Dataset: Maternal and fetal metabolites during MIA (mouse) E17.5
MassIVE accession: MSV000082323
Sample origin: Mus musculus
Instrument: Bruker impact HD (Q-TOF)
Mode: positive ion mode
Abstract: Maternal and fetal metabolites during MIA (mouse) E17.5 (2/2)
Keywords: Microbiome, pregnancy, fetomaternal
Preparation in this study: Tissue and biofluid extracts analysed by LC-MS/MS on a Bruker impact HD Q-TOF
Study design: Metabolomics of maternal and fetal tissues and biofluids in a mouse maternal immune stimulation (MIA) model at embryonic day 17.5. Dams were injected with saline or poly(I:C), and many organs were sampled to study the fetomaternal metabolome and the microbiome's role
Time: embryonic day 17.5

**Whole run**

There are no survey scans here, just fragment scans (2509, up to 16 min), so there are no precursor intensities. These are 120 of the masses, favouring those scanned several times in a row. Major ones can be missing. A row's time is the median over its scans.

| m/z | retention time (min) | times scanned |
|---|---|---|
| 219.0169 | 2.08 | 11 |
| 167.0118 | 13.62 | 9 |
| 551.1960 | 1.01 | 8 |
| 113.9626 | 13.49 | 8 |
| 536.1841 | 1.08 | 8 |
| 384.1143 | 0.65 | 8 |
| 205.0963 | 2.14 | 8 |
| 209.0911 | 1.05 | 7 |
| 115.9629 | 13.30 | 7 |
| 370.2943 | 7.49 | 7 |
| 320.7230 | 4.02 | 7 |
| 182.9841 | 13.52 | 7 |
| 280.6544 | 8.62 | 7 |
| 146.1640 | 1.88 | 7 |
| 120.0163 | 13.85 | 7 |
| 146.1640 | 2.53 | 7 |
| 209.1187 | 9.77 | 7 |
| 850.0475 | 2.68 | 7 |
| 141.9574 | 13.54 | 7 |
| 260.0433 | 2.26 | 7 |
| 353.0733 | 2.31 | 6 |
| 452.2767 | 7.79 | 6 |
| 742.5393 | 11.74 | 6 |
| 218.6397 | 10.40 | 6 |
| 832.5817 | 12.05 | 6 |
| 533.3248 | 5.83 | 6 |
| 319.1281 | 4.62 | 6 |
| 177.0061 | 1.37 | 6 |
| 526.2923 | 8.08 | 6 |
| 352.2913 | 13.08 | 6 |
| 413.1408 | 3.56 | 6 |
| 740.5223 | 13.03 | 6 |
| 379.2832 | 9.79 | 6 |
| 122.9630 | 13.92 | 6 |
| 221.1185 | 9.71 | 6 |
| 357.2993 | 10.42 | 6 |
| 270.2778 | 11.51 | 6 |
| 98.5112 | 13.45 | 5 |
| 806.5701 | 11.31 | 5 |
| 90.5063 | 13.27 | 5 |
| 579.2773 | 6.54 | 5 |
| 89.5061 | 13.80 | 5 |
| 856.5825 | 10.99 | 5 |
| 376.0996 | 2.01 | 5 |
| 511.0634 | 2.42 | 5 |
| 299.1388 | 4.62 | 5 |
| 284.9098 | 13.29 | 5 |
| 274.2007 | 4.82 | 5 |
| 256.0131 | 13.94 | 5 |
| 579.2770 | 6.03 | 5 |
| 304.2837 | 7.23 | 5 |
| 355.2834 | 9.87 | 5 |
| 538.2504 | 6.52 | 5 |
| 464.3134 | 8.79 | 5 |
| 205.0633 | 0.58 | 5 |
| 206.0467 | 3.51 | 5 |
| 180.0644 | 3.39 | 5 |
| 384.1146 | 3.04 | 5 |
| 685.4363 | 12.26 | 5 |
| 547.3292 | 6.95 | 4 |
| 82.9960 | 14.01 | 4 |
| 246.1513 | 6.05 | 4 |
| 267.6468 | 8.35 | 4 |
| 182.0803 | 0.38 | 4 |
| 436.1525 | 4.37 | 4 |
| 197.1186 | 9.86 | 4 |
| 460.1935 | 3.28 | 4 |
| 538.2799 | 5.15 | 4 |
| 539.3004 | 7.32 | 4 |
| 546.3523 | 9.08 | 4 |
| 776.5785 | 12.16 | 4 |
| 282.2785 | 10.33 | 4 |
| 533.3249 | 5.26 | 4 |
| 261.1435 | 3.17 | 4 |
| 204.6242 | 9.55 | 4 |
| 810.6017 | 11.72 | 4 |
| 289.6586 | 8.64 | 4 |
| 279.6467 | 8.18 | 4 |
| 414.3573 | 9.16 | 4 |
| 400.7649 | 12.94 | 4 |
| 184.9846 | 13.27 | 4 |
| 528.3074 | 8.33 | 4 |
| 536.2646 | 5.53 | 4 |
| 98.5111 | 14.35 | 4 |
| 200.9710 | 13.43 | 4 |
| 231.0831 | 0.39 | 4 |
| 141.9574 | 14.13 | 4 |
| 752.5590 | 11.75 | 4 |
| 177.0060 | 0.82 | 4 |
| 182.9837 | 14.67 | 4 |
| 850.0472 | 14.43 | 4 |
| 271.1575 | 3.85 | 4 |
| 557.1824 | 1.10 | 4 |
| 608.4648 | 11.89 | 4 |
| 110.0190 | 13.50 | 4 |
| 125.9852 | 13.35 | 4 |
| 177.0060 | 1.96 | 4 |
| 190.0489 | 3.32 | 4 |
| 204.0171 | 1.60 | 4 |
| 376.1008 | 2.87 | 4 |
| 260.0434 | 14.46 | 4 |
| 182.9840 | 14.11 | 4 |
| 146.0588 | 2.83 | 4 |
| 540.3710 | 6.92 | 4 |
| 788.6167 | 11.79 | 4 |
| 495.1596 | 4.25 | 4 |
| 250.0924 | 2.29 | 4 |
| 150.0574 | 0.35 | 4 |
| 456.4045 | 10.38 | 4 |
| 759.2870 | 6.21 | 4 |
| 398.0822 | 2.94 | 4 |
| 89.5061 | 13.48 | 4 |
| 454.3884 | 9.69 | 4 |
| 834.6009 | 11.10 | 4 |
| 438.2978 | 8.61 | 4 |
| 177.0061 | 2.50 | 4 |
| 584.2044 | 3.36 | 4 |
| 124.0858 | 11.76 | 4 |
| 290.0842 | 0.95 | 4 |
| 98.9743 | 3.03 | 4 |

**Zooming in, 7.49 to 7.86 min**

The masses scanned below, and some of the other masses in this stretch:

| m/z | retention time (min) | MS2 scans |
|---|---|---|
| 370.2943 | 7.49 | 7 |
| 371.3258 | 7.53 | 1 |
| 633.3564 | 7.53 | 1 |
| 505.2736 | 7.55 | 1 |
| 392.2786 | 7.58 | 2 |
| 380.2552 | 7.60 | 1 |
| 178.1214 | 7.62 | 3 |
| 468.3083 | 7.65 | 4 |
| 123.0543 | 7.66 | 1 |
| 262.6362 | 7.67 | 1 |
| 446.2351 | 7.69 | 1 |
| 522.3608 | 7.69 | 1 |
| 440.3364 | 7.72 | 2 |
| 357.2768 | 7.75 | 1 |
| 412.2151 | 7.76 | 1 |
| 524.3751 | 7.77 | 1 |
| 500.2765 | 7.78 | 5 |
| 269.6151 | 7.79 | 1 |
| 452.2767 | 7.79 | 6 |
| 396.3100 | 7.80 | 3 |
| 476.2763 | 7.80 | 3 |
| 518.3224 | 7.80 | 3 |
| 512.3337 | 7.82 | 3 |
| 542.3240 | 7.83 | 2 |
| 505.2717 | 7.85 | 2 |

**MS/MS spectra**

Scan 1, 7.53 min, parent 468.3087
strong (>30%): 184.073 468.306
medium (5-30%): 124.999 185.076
Composition C22H47NO7P+; not identified further. Class: Glycerophospholipids. A better scan would help confirm this.
Peak assignments: 468.306 C22H47NO7P+ precursor; 184.073 C5H15NO4P+; 124.999 C2H6O4P+

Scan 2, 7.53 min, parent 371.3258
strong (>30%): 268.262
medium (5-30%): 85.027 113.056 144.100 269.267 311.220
Tentative composition C21H43N2O3+. A better scan would help confirm this.
Peak assignments: 268.262 C17H34NO+ loss of C4H9NO2; 144.100 C7H14NO2+

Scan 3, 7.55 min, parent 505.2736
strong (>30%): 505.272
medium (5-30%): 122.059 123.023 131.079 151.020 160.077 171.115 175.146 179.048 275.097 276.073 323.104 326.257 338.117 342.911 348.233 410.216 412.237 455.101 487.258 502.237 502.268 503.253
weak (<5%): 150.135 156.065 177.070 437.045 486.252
Low-mass fragments fit 171.115 C13H15+, 156.065 C7H10NO3+.

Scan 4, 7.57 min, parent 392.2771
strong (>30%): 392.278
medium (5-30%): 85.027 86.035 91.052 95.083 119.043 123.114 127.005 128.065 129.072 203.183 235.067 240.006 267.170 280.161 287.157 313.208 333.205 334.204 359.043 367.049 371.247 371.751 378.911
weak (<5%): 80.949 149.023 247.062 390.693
Tentative composition C21H39NNaO4+. Another ion of the same compound would help confirm this.

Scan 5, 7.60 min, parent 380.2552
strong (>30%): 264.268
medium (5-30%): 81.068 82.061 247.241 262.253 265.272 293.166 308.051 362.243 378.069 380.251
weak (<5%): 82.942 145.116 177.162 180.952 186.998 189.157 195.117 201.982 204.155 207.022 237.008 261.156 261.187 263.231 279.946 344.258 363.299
Composition C18H39NO5P+; not identified further.

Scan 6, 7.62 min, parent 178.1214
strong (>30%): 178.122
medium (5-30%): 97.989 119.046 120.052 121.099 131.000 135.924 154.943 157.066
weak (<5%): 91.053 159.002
Composition C11H16NO+; not identified further. A better scan would help confirm this.

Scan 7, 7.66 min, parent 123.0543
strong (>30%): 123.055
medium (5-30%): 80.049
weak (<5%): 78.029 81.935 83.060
C6H7N2O+; most likely C6H6N2O as [M+H]+. No structure assigned.
Ranked candidates for C6H6N2O [M+H]+: Nicotinamide, NC(=O)c1cccnc1: 0.10; Isonicotinamide, NC(=O)c1ccncc1: 0.09; other: 0.81
Peak assignments: 123.055 C6H7N2O+ precursor; 80.049 C5H6N+ loss of HNCO

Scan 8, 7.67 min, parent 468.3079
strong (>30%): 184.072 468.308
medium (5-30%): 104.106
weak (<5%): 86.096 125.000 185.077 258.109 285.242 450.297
LPC 14:0, C22H46NO7P, [M+H]+; lysophosphatidylcholine by its class-specific fragments.
Peak assignments: 468.308 C22H47NO7P+ precursor; 450.297 C22H45NO6P+ loss of H2O; 285.242 C17H33O3+ loss of C5H14NO4P; 184.072 C5H15NO4P+; 125.000 C2H6O4P+; 104.106 C5H14NO+; 86.096 C5H12N+

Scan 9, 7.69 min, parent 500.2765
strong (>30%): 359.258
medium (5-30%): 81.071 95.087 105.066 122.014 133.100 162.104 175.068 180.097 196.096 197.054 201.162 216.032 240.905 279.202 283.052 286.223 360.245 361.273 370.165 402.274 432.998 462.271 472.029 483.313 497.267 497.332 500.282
Tentative composition C25H43NO7P+.
Peak assignments: 402.274 C21H41NO4P+ loss of C4H2O3; 361.273 C23H37O3+ loss of C2H6NO4P; 201.162 C15H21+; 196.096 C10H14NO3+; 133.100 C10H13+

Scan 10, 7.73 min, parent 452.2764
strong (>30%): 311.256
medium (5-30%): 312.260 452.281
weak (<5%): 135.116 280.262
[M+H]+ of LPE 16:1, C21H42NO7P (rule-based lipid annotation).
Peak assignments: 311.256 C19H35O3+ loss of C2H8NO4P; 280.262 C18H34NO+ loss of C3H9O6P

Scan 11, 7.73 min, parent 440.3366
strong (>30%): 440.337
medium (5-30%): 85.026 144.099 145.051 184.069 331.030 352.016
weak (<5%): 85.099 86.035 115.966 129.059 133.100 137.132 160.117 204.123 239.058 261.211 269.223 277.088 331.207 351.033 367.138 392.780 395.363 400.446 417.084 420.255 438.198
Tentative composition C25H46NO5+.

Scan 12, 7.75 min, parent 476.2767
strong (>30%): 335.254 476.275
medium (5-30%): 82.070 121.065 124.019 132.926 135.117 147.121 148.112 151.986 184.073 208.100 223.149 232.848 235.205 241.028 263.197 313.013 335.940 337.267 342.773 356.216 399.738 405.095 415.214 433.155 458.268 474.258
Tentative composition C23H43NO7P+.

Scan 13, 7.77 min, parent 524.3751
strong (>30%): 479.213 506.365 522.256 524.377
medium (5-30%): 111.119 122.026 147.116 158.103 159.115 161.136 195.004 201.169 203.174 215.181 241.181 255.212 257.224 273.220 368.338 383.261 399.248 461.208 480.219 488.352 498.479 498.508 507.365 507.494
Neutral losses: 2 H2O to 488.352. Low-mass fragments fit 159.115 C12H15+, 147.116 C11H15+.

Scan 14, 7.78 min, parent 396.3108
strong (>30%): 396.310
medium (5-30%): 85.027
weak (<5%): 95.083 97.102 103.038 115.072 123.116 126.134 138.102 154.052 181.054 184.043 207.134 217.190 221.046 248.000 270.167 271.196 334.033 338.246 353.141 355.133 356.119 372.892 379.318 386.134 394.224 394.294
Tentative composition C23H42NO4+. Class: Fatty Acyls.
Peak assignments: 396.310 C23H42NO4+ precursor; 123.116 C9H15+; 103.038 C4H7O3+; 85.027 C4H5O2+

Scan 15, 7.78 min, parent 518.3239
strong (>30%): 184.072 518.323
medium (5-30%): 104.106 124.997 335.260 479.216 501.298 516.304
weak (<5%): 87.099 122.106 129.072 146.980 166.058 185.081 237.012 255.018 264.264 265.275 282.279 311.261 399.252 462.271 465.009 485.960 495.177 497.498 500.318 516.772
A weak lead: LPC 18:3, C26H48NO7P, [M+H]+.
Peak assignments: 518.323 C26H49NO7P+ precursor; 399.252 C25H35O4+; 282.279 C18H36NO+; 184.072 C5H15NO4P+; 104.106 C5H14NO+

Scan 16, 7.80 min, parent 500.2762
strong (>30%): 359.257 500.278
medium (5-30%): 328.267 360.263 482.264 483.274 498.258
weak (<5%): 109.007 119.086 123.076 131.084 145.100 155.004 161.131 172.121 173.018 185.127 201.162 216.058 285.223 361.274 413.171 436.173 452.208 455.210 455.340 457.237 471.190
lysophosphatidylethanolamine; LPE 20:5; C25H42NO7P; [M+H]+.
Peak assignments: 500.278 C25H43NO7P+ precursor; 483.274 C25H42NO6P+•; 482.264 C25H41NO6P+ loss of H2O; 413.171 C20H30O7P+ loss of C5H13N; 359.257 C23H35O3+ loss of C2H8NO4P; 201.162 C15H21+; 161.131 C12H17+; 145.100 C11H13+; 131.084 C10H11+

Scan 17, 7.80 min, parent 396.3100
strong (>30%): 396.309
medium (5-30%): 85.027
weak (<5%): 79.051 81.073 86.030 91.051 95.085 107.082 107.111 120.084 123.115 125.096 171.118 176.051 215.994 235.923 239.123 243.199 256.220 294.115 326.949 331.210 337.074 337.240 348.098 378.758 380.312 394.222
Tentative composition C23H42NO4+.

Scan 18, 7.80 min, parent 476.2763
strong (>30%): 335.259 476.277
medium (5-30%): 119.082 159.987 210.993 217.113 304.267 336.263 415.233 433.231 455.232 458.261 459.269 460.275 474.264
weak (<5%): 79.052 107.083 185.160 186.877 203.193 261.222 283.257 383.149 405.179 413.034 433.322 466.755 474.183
Composition C23H43NO7P+; not identified further. A better scan would help confirm this.

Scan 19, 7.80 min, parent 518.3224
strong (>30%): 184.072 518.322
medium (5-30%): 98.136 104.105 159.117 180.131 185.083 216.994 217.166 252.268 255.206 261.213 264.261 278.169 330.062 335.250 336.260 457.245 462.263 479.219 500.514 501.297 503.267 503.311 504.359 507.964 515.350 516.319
A weak lead: LPC 18:3, C26H48NO7P, [M+H]+.

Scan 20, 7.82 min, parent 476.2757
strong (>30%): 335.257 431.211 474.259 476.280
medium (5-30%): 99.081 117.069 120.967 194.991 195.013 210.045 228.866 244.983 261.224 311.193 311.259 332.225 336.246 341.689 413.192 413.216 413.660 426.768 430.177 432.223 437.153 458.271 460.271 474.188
lysophosphatidylethanolamine; LPE 18:3; C23H42NO7P; [M+H]+. Double-bond position and branching are not determined.
Peak assignments: 476.280 C23H43NO7P+ precursor; 335.257 C21H35O3+ loss of C2H8NO4P; 311.259 C22H33N+•; 120.967 C2H2O4P+; 117.069 C9H9+

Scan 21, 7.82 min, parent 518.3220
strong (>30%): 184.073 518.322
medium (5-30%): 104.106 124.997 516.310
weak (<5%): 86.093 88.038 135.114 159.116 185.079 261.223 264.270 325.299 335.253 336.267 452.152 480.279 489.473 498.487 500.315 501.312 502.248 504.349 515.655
LPC 18:3, C26H48NO7P, [M+H]+; lysophosphatidylcholine by its class-specific fragments.
Peak assignments: 518.322 C26H49NO7P+ precursor; 336.267 C24H34N+; 184.073 C5H15NO4P+; 159.116 C12H15+; 104.106 C5H14NO+

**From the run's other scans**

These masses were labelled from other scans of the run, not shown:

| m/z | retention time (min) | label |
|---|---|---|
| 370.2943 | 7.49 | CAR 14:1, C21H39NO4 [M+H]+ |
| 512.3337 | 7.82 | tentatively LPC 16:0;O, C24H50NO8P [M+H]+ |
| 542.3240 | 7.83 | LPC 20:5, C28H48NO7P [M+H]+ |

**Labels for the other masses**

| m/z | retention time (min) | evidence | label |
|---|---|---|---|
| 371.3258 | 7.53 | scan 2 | tentatively C21H43N2O3+ |
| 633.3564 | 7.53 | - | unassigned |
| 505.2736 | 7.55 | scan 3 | unassigned |
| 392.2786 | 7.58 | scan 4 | tentatively C21H39NNaO4+ |
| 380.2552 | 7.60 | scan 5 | probably C18H39NO5P+ |
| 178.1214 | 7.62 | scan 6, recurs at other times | probably C11H16NO+ (perhaps background, or a peak's tail) |
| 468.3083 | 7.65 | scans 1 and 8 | LPC 14:0, C22H46NO7P [M+H]+ |
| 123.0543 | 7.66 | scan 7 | probably C6H6N2O [M+H]+ |
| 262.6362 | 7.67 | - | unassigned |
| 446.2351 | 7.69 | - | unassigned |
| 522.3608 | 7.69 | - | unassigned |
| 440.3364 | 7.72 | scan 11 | tentatively C25H46NO5+ |
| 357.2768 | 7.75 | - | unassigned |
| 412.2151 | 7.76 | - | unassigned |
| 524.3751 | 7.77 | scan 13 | unassigned |
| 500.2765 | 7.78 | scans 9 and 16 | LPE 20:5, C25H42NO7P [M+H]+ |
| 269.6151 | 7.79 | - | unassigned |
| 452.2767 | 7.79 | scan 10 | LPE 16:1, C21H42NO7P [M+H]+ |
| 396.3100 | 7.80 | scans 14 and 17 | tentatively C23H42NO4+ |
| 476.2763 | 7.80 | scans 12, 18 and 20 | LPE 18:3, C23H42NO7P [M+H]+ |
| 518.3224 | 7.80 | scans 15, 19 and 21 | LPC 18:3, C26H48NO7P [M+H]+ |
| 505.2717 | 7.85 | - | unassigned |